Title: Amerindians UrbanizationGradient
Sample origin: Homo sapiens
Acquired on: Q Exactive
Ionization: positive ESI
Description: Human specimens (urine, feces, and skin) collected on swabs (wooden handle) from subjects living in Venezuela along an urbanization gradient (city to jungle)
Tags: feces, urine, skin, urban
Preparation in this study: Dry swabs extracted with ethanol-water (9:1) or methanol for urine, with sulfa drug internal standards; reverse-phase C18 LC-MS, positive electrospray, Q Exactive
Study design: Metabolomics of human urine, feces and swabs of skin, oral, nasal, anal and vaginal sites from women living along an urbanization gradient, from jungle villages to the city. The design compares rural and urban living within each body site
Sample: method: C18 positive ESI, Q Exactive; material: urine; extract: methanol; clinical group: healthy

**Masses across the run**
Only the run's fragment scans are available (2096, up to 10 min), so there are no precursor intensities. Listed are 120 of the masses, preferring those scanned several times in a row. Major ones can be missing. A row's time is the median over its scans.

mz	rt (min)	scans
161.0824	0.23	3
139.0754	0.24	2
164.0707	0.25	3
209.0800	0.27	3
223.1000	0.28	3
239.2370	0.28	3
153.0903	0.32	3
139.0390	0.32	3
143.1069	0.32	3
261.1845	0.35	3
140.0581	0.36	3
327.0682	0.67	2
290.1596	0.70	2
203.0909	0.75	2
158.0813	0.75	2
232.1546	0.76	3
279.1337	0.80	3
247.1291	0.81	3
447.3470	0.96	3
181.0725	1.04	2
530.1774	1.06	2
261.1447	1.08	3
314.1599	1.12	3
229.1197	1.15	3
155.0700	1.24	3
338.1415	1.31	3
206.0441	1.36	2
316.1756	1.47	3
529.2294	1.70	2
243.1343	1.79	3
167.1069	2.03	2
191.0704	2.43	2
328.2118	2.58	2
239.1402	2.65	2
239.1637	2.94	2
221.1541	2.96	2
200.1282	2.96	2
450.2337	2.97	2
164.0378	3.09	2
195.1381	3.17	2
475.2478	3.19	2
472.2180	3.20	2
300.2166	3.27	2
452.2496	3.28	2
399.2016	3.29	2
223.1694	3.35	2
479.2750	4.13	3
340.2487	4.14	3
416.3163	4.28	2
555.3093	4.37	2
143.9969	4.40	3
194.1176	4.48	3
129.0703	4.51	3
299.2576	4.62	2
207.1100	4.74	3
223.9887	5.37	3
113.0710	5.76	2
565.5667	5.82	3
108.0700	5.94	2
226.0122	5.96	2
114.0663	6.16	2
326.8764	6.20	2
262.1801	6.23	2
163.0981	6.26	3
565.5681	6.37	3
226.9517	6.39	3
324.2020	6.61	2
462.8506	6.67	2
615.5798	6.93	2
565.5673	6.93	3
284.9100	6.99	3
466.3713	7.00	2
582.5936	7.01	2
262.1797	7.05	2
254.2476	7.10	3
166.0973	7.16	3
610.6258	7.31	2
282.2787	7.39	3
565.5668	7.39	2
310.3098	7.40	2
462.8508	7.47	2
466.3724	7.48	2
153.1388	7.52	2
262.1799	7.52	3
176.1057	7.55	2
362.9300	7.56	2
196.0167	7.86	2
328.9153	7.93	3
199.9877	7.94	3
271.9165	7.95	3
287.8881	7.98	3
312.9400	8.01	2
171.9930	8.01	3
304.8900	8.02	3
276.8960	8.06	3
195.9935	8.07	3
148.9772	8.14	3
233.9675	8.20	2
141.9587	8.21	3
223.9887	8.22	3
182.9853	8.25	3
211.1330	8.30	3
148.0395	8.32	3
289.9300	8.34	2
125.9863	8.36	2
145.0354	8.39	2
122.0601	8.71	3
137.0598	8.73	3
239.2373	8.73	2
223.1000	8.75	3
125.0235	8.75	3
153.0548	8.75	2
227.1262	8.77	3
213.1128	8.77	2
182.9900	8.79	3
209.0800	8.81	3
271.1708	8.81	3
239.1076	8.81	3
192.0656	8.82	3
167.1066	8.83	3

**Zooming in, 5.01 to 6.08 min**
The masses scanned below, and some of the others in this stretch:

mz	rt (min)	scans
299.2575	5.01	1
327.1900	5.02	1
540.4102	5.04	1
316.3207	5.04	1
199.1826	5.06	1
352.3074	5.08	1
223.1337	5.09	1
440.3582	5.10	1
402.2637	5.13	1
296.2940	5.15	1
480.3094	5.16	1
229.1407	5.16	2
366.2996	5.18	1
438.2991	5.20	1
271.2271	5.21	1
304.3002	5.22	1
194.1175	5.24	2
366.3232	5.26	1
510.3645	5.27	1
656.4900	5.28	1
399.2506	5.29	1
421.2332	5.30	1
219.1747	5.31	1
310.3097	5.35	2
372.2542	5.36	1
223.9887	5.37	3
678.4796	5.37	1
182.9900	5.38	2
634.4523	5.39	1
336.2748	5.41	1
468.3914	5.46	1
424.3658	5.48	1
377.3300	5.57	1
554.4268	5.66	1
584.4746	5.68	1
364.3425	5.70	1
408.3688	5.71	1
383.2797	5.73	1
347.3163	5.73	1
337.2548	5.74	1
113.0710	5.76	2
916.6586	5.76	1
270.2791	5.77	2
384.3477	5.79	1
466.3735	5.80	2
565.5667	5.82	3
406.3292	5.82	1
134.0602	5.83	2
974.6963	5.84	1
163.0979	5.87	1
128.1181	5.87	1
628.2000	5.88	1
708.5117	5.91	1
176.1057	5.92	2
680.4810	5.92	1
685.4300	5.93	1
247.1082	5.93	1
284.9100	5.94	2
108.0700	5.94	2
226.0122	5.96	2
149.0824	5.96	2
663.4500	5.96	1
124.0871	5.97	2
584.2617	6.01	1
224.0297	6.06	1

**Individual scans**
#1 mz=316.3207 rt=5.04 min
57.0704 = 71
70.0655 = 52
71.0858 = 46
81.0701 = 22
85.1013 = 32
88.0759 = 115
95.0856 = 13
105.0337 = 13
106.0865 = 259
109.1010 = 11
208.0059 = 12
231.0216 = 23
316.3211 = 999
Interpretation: Composition C19H42NO2+; not identified further. Likely class: Fatty Acyls.
Assigned peaks:
  57.0704: C4H9+
  71.0858: C5H11+
  81.0701: C6H9+
  85.1013: C6H13+
  95.0856: C7H11+
  109.1010: C8H13+
  316.3211: precursor

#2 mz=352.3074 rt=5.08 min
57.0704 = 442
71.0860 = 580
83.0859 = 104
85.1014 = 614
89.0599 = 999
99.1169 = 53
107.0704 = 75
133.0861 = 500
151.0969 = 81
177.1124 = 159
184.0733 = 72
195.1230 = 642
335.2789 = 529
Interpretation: C18H42NO5+; most likely C18H38O5 as [M+NH4]+. No structure assigned. Likely class: Organooxygen compounds.
Assigned peaks:
  57.0704: C4H9+
  71.0860: C5H11+
  83.0859: C6H11+
  85.1014: C6H13+
  99.1169: C7H15+
  107.0704: C4H11O3+
  151.0969: C6H15O4+
  195.1230: C8H19O5+
  335.2789: C18H39O5+
Chance of each structure for C18H38O5 [M+NH4]+:
  2-[2-[2-(2-decoxyethoxy)ethoxy]ethoxy]ethanol, CCCCCCCCCCOCCOCCOCCOCCO (0.44)
  2-[2-[2-[2-(8-methylnonoxy)ethoxy]ethoxy]ethoxy]ethanol, CC(C)CCCCCCCOCCOCCOCCOCCO (0.04)
  something else (0.52)

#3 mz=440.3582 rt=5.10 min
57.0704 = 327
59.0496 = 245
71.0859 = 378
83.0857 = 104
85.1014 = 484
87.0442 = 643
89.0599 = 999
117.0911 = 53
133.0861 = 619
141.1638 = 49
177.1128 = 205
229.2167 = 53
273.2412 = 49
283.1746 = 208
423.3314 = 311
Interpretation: C22H50NO7+; most likely C22H46O7 as [M+NH4]+. No structure assigned. Likely class: Organooxygen compounds.
Assigned peaks:
  57.0704: C4H9+
  59.0496: C3H7O+
  71.0859: C5H11+
  83.0857: C6H11+
  85.1014: C6H13+
  87.0442: C4H7O2+
  89.0599: C4H9O2+
  117.0911: C6H13O2+
  133.0861: C6H13O3+
  141.1638: C10H21+
  177.1128: C8H17O4+
  229.2167: C14H29O2+
  283.1746: C12H27O7+
  423.3314: C22H47O7+
Chance of each structure for C22H46O7 [M+NH4]+:
  CCCCCCCCCCOCCOCCOCCOCCOCCOCCO (0.44)
  CC(C)CCCCCCCOCCOCCOCCOCCOCCOCCO (0.07)
  something else (0.49)

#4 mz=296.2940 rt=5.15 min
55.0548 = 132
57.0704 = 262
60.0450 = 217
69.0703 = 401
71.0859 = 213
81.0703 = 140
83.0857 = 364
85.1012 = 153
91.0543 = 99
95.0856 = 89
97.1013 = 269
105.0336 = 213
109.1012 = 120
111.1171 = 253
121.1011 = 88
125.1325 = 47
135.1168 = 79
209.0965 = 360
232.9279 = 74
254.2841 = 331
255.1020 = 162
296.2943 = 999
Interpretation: Composition C19H38NO+; not identified further.
Assigned peaks:
  55.0548: C4H7+
  57.0704: C4H9+
  60.0450: C2H6NO+
  69.0703: C5H9+
  71.0859: C5H11+
  81.0703: C6H9+
  83.0857: C6H11+
  85.1012: C6H13+
  91.0543: C7H7+
  95.0856: C7H11+
  97.1013: C7H13+
  109.1012: C8H13+
  111.1171: C8H15+
  121.1011: C9H13+
  125.1325: C9H17+
  135.1168: C10H15+
  254.2841: C17H36N+
  296.2943: precursor

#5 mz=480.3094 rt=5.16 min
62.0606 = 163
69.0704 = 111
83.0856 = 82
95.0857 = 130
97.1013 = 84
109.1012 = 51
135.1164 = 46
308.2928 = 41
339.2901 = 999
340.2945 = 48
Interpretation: Lipid: LPE 18:1 (C23H46NO7P, [M+H]+). The chain is known only by its carbons and double bonds.
Assigned peaks:
  62.0606: C2H8NO+
  69.0704: C5H9+
  83.0856: C6H11+
  95.0857: C7H11+
  97.1013: C7H13+
  109.1012: C8H13+
  135.1164: C10H15+
  339.2901: C21H39O3+

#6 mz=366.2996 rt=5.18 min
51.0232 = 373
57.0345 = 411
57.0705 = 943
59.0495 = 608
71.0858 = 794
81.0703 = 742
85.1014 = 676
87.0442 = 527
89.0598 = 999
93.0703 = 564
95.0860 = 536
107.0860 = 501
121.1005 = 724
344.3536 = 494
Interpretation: Composition C22H40NO3+; not identified further.
Assigned peaks:
  51.0232: C4H3+
  57.0345: C3H5O+
  57.0705: C4H9+
  59.0495: C3H7O+
  71.0858: C5H11+
  81.0703: C6H9+
  85.1014: C6H13+
  87.0442: C4H7O2+
  93.0703: C7H9+
  95.0860: C7H11+
  107.0860: C8H11+
  121.1005: C9H13+

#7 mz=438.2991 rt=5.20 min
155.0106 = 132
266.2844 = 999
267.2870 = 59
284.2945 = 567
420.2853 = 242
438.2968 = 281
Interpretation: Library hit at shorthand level: LPE O-16:1 | C21H44NO6P | [M+H]+. Belongs to ether lysophosphatidylethanolamine.
Assigned peaks:
  155.0106: C3H8O5P+
  266.2844: C18H36N+
  284.2945: C18H38NO+
  438.2968: precursor

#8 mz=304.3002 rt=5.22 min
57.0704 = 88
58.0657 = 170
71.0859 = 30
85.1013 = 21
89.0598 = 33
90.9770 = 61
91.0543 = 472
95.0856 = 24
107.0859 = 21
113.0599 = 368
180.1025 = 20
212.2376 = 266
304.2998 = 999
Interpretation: Benzododecinium, CCCCCCCCCCCC[N+](C)(C)Cc1ccccc1 or a close isomer (C21H38N, [M]+). Likely class: Benzene and substituted derivatives.
Assigned peaks:
  57.0704: C4H9+
  58.0657: C3H8N+
  71.0859: C5H11+
  85.1013: C6H13+
  91.0543: C7H7+
  95.0856: C7H11+
  107.0859: C8H11+
  212.2376: C14H30N+
  304.2998: precursor

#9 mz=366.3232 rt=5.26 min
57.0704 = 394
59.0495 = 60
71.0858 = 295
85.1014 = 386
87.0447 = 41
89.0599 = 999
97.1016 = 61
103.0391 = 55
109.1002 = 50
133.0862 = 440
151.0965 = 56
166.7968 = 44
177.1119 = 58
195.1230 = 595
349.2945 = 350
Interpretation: C19H44NO5+; most likely C19H40O5 as [M+NH4]+. No structure assigned. Likely class: Organooxygen compounds.
Assigned peaks:
  57.0704: C4H9+
  59.0495: C3H7O+
  71.0858: C5H11+
  85.1014: C6H13+
  87.0447: C4H7O2+
  97.1016: C7H13+
  103.0391: C4H7O3+
  151.0965: C6H15O4+
  195.1230: C8H19O5+
  349.2945: C19H41O5+
Chance of each structure for C19H40O5 [M+NH4]+:
  2-[2-[2-(2-undecoxyethoxy)ethoxy]ethoxy]ethanol, CCCCCCCCCCCOCCOCCOCCOCCO (0.50)
  2-[2-[2-[2-(9-methyldecoxy)ethoxy]ethoxy]ethoxy]ethanol, CC(C)CCCCCCCCOCCOCCOCCOCCO (0.04)
  something else (0.46)

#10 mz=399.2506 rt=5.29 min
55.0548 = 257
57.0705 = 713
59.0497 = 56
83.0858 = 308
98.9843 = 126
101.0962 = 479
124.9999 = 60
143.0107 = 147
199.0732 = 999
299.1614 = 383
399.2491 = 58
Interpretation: [M+H]+ of C18H39O7P: Tri(butoxyethyl)phosphate, CCCCOCCOP(=O)(OCCOCCCC)OCCOCCCC. Likely class: Organic phosphoric acids and derivatives.
Assigned peaks:
  55.0548: C4H7+
  57.0705: C4H9+ from *CCCC
  59.0497: C3H7O+
  83.0858: C6H11+
  98.9843: H4O4P+
  101.0962: C6H13O+ from *CCOCCCC
  124.9999: C2H6O4P+
  143.0107: C2H8O5P+
  199.0732: C6H16O5P+
  299.1614: C12H28O6P+ from *OP(=O)(OCCOCCCC)OCCOCCCC
  399.2491: precursor
Chance of each structure for C18H39O7P [M+H]+:
  Tri(butoxyethyl)phosphate, CCCCOCCOP(=O)(OCCOCCCC)OCCOCCCC (0.97)
  something else (0.03)

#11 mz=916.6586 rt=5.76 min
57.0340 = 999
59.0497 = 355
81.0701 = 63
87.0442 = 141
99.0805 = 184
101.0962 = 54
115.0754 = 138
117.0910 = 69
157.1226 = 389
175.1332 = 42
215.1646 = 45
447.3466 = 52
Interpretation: [M+NH4]+ of C46H90O16; a weak lead is CCCCCCCCC=CCCCCCCCC(=O)OCCOCCOCCOCCOCCOCCOCCOCCOCCOCCOCCOCCOCCOCCO or something close to it. This scan alone may not settle the call.
Assigned peaks:
  57.0340: C3H5O+
  59.0497: C3H7O+
  81.0701: C6H9+
  87.0442: C4H7O2+
  99.0805: C6H11O+
  101.0962: C6H13O+
  115.0754: C6H11O2+
  117.0910: C6H13O2+
  157.1226: C9H17O2+
  175.1332: C9H19O3+
  215.1646: C12H23O3+
  447.3466: C28H47O4+

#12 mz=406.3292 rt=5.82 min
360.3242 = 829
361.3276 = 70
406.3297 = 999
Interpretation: Tentative composition C23H45NNaO3+.
Assigned peaks:
  360.3242: C22H43NNaO+
  406.3297: precursor

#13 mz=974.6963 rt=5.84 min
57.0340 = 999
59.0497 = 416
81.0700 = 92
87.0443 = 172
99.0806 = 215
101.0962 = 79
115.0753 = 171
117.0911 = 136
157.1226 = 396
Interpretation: Fragments with one fitting formula: 157.1226 C9H17O2+, 117.0911 C6H13O2+, 101.0962 C6H13O+, 99.0806 C6H11O+, 87.0443 C4H7O2+, 81.0700 C6H9+, 59.0497 C3H7O+, 57.0340 C3H5O+.

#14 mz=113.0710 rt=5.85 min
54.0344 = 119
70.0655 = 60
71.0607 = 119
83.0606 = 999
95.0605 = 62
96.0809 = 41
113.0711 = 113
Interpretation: C5H9N2O+; most likely C5H8N2O as [M+H]+. No structure assigned.
Assigned peaks:
  54.0344: C3H4N+
  70.0655: C4H8N+
  71.0607: C3H7N2+
  83.0606: C4H7N2+
  95.0605: C5H7N2+
  113.0711: precursor

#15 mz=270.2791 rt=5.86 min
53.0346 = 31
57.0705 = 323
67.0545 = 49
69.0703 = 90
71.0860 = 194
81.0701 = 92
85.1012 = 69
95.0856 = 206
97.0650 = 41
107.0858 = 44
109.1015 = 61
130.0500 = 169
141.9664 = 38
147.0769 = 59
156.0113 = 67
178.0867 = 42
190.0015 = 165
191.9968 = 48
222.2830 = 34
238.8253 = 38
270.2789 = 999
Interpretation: Tentative composition C17H36NO+.
Assigned peaks:
  57.0705: C4H9+
  67.0545: C5H7+
  69.0703: C5H9+
  71.0860: C5H11+
  81.0701: C6H9+
  85.1012: C6H13+
  95.0856: C7H11+
  97.0650: C6H9O+
  107.0858: C8H11+
  109.1015: C8H13+
  270.2789: precursor

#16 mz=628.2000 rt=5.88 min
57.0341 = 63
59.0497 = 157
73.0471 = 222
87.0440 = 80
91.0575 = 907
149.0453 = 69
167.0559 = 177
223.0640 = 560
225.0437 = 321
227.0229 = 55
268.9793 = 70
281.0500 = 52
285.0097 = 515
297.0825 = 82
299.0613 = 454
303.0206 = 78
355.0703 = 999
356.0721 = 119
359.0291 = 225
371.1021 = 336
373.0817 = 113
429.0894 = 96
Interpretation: Reads as siloxane background ion.

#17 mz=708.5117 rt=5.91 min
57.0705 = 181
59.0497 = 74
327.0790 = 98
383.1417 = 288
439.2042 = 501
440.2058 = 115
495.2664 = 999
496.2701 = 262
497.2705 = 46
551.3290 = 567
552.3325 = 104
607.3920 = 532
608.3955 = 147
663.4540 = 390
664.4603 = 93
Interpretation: Mass differences fit C2H7N to 663.4540. Fragments with one fitting formula: 59.0497 C3H7O+, 57.0705 C4H9+.

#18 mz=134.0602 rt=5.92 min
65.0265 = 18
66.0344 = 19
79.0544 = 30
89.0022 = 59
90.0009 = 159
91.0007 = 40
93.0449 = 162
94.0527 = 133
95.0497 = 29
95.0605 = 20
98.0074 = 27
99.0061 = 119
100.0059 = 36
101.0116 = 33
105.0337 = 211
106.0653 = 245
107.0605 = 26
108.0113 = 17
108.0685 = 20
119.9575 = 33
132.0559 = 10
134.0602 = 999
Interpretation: C8H8NO+; most likely C8H7NO as [M+H]+. No structure assigned.

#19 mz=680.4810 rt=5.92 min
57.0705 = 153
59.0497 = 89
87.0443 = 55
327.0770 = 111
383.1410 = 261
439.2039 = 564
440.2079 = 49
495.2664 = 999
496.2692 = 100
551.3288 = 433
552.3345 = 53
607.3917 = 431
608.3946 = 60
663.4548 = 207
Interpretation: Likely Tris(2,4-di-tert-butylphenyl)phosphate, CC(C)(C)c1ccc(OP(=O)(Oc2ccc(C(C)(C)C)cc2C(C)(C)C)Oc2ccc(C(C)(C)C)cc2C(C)(C)C)c(C(C)(C)C)c1 (C42H63O4P, [M+NH4]+). Likely class: Organic phosphoric acids and derivatives.
Assigned peaks:
  57.0705: C4H9+ from *C(C)(C)C
  59.0497: C3H7O+
  327.0770: C18H16O4P+
  383.1410: C22H24O4P+
  439.2039: C26H32O4P+
  495.2664: C30H40O4P+
  551.3288: C34H48O4P+
  607.3917: C38H56O4P+
  663.4548: C42H64O4P+
Chance of each structure for C42H63O4P [M+NH4]+:
  Tris(2,4-di-tert-butylphenyl)phosphate, CC(C)(C)c1ccc(OP(=O)(Oc2ccc(C(C)(C)C)cc2C(C)(C)C)Oc2ccc(C(C)(C)C)cc2C(C)(C)C)c(C(C)(C)C)c1 (0.86)
  something else (0.14)

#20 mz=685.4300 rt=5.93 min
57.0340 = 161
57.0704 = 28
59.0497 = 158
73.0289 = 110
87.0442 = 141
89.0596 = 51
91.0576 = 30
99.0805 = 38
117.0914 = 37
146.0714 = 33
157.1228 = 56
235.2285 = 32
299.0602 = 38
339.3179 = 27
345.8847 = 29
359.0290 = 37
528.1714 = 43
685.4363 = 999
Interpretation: Fragments with one fitting formula: 157.1228 C9H17O2+, 146.0714 C8H8N3+, 117.0914 C6H13O2+, 89.0596 C4H9O2+, 87.0442 C4H7O2+, 73.0289 C3H5O2+, 59.0497 C3H7O+, 57.0704 C4H9+, 57.0340 C3H5O+. Commonly read as 89.0596 (polyethylene glycol unit), though other structures fit.

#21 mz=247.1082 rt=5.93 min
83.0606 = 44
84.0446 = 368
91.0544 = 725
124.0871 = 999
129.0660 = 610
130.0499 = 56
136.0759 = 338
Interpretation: Likely Antineoplaston A10, O=C1CCC(NC(=O)Cc2ccccc2)C(=O)N1 (C13H14N2O3, [M+H]+). Likely class: Carboxylic acids and derivatives.
Assigned peaks:
  83.0606: C4H7N2+
  84.0446: C4H6NO+
  91.0544: C7H7+ benzyl/tropylium
  129.0660: C5H9N2O2+ from *NC1CCC(=O)NC1=O
  130.0499: C5H8NO3+
  136.0759: C8H10NO+ from *NC(=O)Cc1ccccc1
Chance of each structure:
  Antineoplaston A10, O=C1CCC(NC(=O)Cc2ccccc2)C(=O)N1 as [M+H]+ (0.78)
  Phenylacetylglutamine, NC(=O)CCC(NC(=O)Cc1ccccc1)C(=O)O as [M+H-H2O]+ (0.14)
  something else (0.08)

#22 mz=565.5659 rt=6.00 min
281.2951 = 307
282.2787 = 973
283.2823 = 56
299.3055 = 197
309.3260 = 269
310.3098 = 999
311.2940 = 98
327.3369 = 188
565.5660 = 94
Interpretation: [M+H]+ of C36H72N2O2; probably N-[2-(hexadecanoylamino)ethyl]octadecanamide, CCCCCCCCCCCCCCCCCC(=O)NCCNC(=O)CCCCCCCCCCCCCCC or a near isomer. Likely class: Fatty Acyls.
Assigned peaks:
  281.2951: C18H37N2+
  282.2787: C18H36NO+
  299.3055: C18H39N2O+
  309.3260: C20H41N2+
  310.3098: C20H40NO+
  311.2940: C20H39O2+
  327.3369: C20H43N2O+
  565.5660: precursor

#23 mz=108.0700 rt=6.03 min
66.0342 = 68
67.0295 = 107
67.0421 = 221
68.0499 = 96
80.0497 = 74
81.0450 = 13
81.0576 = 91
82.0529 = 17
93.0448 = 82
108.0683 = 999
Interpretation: Fragments with one fitting formula: 93.0448 C5H5N2+, 81.0450 C4H5N2+, 80.0497 C5H6N+, 68.0499 C4H6N+, 67.0295 C3H3N2+, 66.0342 C4H4N+.

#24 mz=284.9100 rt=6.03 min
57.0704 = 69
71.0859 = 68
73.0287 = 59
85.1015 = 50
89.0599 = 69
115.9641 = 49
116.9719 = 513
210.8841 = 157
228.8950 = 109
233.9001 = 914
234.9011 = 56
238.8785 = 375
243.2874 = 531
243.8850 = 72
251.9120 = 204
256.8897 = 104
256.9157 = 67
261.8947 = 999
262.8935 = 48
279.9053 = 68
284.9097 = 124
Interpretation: Reads as inorganic or metal-containing ion.

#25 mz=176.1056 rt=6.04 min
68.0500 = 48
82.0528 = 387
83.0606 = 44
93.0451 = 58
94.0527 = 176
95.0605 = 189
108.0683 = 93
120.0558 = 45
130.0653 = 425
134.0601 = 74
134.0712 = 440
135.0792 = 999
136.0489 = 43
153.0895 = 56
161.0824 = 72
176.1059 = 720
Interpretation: Fragments with one fitting formula: 161.0824 C8H9N4+, 134.0712 C7H8N3+, 130.0653 C9H8N+. Commonly read as 130.0653 (indole methylene), though other structures fit.

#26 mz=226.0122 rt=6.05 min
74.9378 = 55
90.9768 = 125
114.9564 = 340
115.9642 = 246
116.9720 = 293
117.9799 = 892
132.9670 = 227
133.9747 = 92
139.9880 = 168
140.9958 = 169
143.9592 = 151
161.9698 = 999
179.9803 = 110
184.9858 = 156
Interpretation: Reads as inorganic or metal-containing ion.

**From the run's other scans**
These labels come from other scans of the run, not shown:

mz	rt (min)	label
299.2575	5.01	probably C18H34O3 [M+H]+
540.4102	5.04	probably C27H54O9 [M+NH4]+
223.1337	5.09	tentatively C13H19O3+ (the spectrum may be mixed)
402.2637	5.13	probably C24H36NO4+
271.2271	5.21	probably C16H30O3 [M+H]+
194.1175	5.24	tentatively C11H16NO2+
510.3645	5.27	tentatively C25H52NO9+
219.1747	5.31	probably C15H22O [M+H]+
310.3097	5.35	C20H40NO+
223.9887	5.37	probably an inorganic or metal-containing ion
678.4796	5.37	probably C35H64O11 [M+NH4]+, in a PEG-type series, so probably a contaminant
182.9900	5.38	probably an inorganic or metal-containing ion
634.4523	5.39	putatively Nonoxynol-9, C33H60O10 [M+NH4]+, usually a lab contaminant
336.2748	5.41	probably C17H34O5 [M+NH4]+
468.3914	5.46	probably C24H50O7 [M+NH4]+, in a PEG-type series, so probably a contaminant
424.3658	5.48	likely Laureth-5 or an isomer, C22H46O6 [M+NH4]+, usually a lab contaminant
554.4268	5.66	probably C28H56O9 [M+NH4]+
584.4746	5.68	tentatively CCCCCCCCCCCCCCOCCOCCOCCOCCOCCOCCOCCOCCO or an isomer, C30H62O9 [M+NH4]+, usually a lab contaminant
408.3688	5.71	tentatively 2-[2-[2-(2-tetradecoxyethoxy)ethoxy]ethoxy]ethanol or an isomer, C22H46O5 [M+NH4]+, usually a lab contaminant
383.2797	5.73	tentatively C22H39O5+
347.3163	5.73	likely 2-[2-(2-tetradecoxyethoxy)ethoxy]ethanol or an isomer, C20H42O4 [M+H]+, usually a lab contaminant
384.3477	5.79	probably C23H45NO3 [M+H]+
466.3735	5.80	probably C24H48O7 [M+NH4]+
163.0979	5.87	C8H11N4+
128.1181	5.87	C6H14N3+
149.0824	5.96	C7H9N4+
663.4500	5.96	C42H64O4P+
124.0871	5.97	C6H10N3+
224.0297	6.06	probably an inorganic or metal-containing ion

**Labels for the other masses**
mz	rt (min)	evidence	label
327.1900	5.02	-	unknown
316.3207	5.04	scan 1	C19H42NO2+
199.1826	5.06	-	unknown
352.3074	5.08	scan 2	probably C18H38O5 [M+NH4]+
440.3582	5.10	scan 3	probably C22H46O7 [M+NH4]+
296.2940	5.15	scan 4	C19H38NO+
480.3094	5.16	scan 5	LPE 18:1, C23H46NO7P [M+H]+
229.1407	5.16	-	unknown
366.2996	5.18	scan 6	C22H40NO3+
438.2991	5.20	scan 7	putatively LPE O-16:1, C21H44NO6P [M+H]+
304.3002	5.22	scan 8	Benzododecinium or an isomer, C21H38N [M]+, usually a lab contaminant
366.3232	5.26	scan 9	probably C19H40O5 [M+NH4]+
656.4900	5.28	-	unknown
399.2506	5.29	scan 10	Tri(butoxyethyl)phosphate, C18H39O7P [M+H]+, usually a lab contaminant
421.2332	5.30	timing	probably [M+Na]+ of the molecule that gives 399.2506 (Tri(butoxyethyl)phosphate), usually a lab contaminant
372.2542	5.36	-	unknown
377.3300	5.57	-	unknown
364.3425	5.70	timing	probably [M+NH4]+ of the molecule that gives 347.3163 (likely 2-[2-(2-tetradecoxyethoxy)ethoxy]ethanol or an isomer), usually a lab contaminant
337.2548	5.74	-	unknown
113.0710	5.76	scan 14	probably C5H8N2O [M+H]+
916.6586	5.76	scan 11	tentatively CCCCCCCCC=CCCCCCCCC(=O)OCCOCCOCCOCCOCCOCCOCCOCCOCCOCCOCCOCCOCCOCCO or an isomer, C46H90O16 [M+NH4]+, usually a lab contaminant
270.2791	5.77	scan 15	tentatively C17H36NO+
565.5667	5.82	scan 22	likely N-[2-(hexadecanoylamino)ethyl]octadecanamide or an isomer, C36H72N2O2 [M+H]+, usually a lab contaminant
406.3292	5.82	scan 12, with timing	probably [M+Na]+ of the molecule that gives 384.3477 (C23H45NO3)
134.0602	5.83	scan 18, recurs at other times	probably C8H7NO [M+H]+ (perhaps background, or a peak's tail)
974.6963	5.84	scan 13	unknown
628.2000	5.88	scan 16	probably a siloxane background ion
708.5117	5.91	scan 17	unknown
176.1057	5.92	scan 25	unknown
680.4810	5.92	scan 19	likely Tris(2,4-di-tert-butylphenyl)phosphate, C42H63O4P [M+NH4]+, usually a lab contaminant
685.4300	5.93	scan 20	unknown
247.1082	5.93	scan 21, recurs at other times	likely Antineoplaston A10, C13H14N2O3 [M+H]+ (perhaps background, or a peak's tail)
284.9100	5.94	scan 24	probably an inorganic or metal-containing ion
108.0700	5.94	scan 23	unknown
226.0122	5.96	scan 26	probably an inorganic or metal-containing ion
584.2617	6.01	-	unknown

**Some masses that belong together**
- At 5.29 min, 2 masses probably come from one molecule, Tri(butoxyethyl)phosphate (C18H39O7P), usually a lab contaminant: 399.2506 [M+H]+ and 421.2332 [M+Na]+.
- At 5.73 min, 2 masses probably come from one molecule, likely 2-[2-(2-tetradecoxyethoxy)ethoxy]ethanol or an isomer (C20H42O4), usually a lab contaminant: 347.3163 [M+H]+ and 364.3425 [M+NH4]+.
- At 5.79 min, 2 masses probably come from one molecule, C23H45NO3: 384.3477 [M+H]+ and 406.3292 [M+Na]+.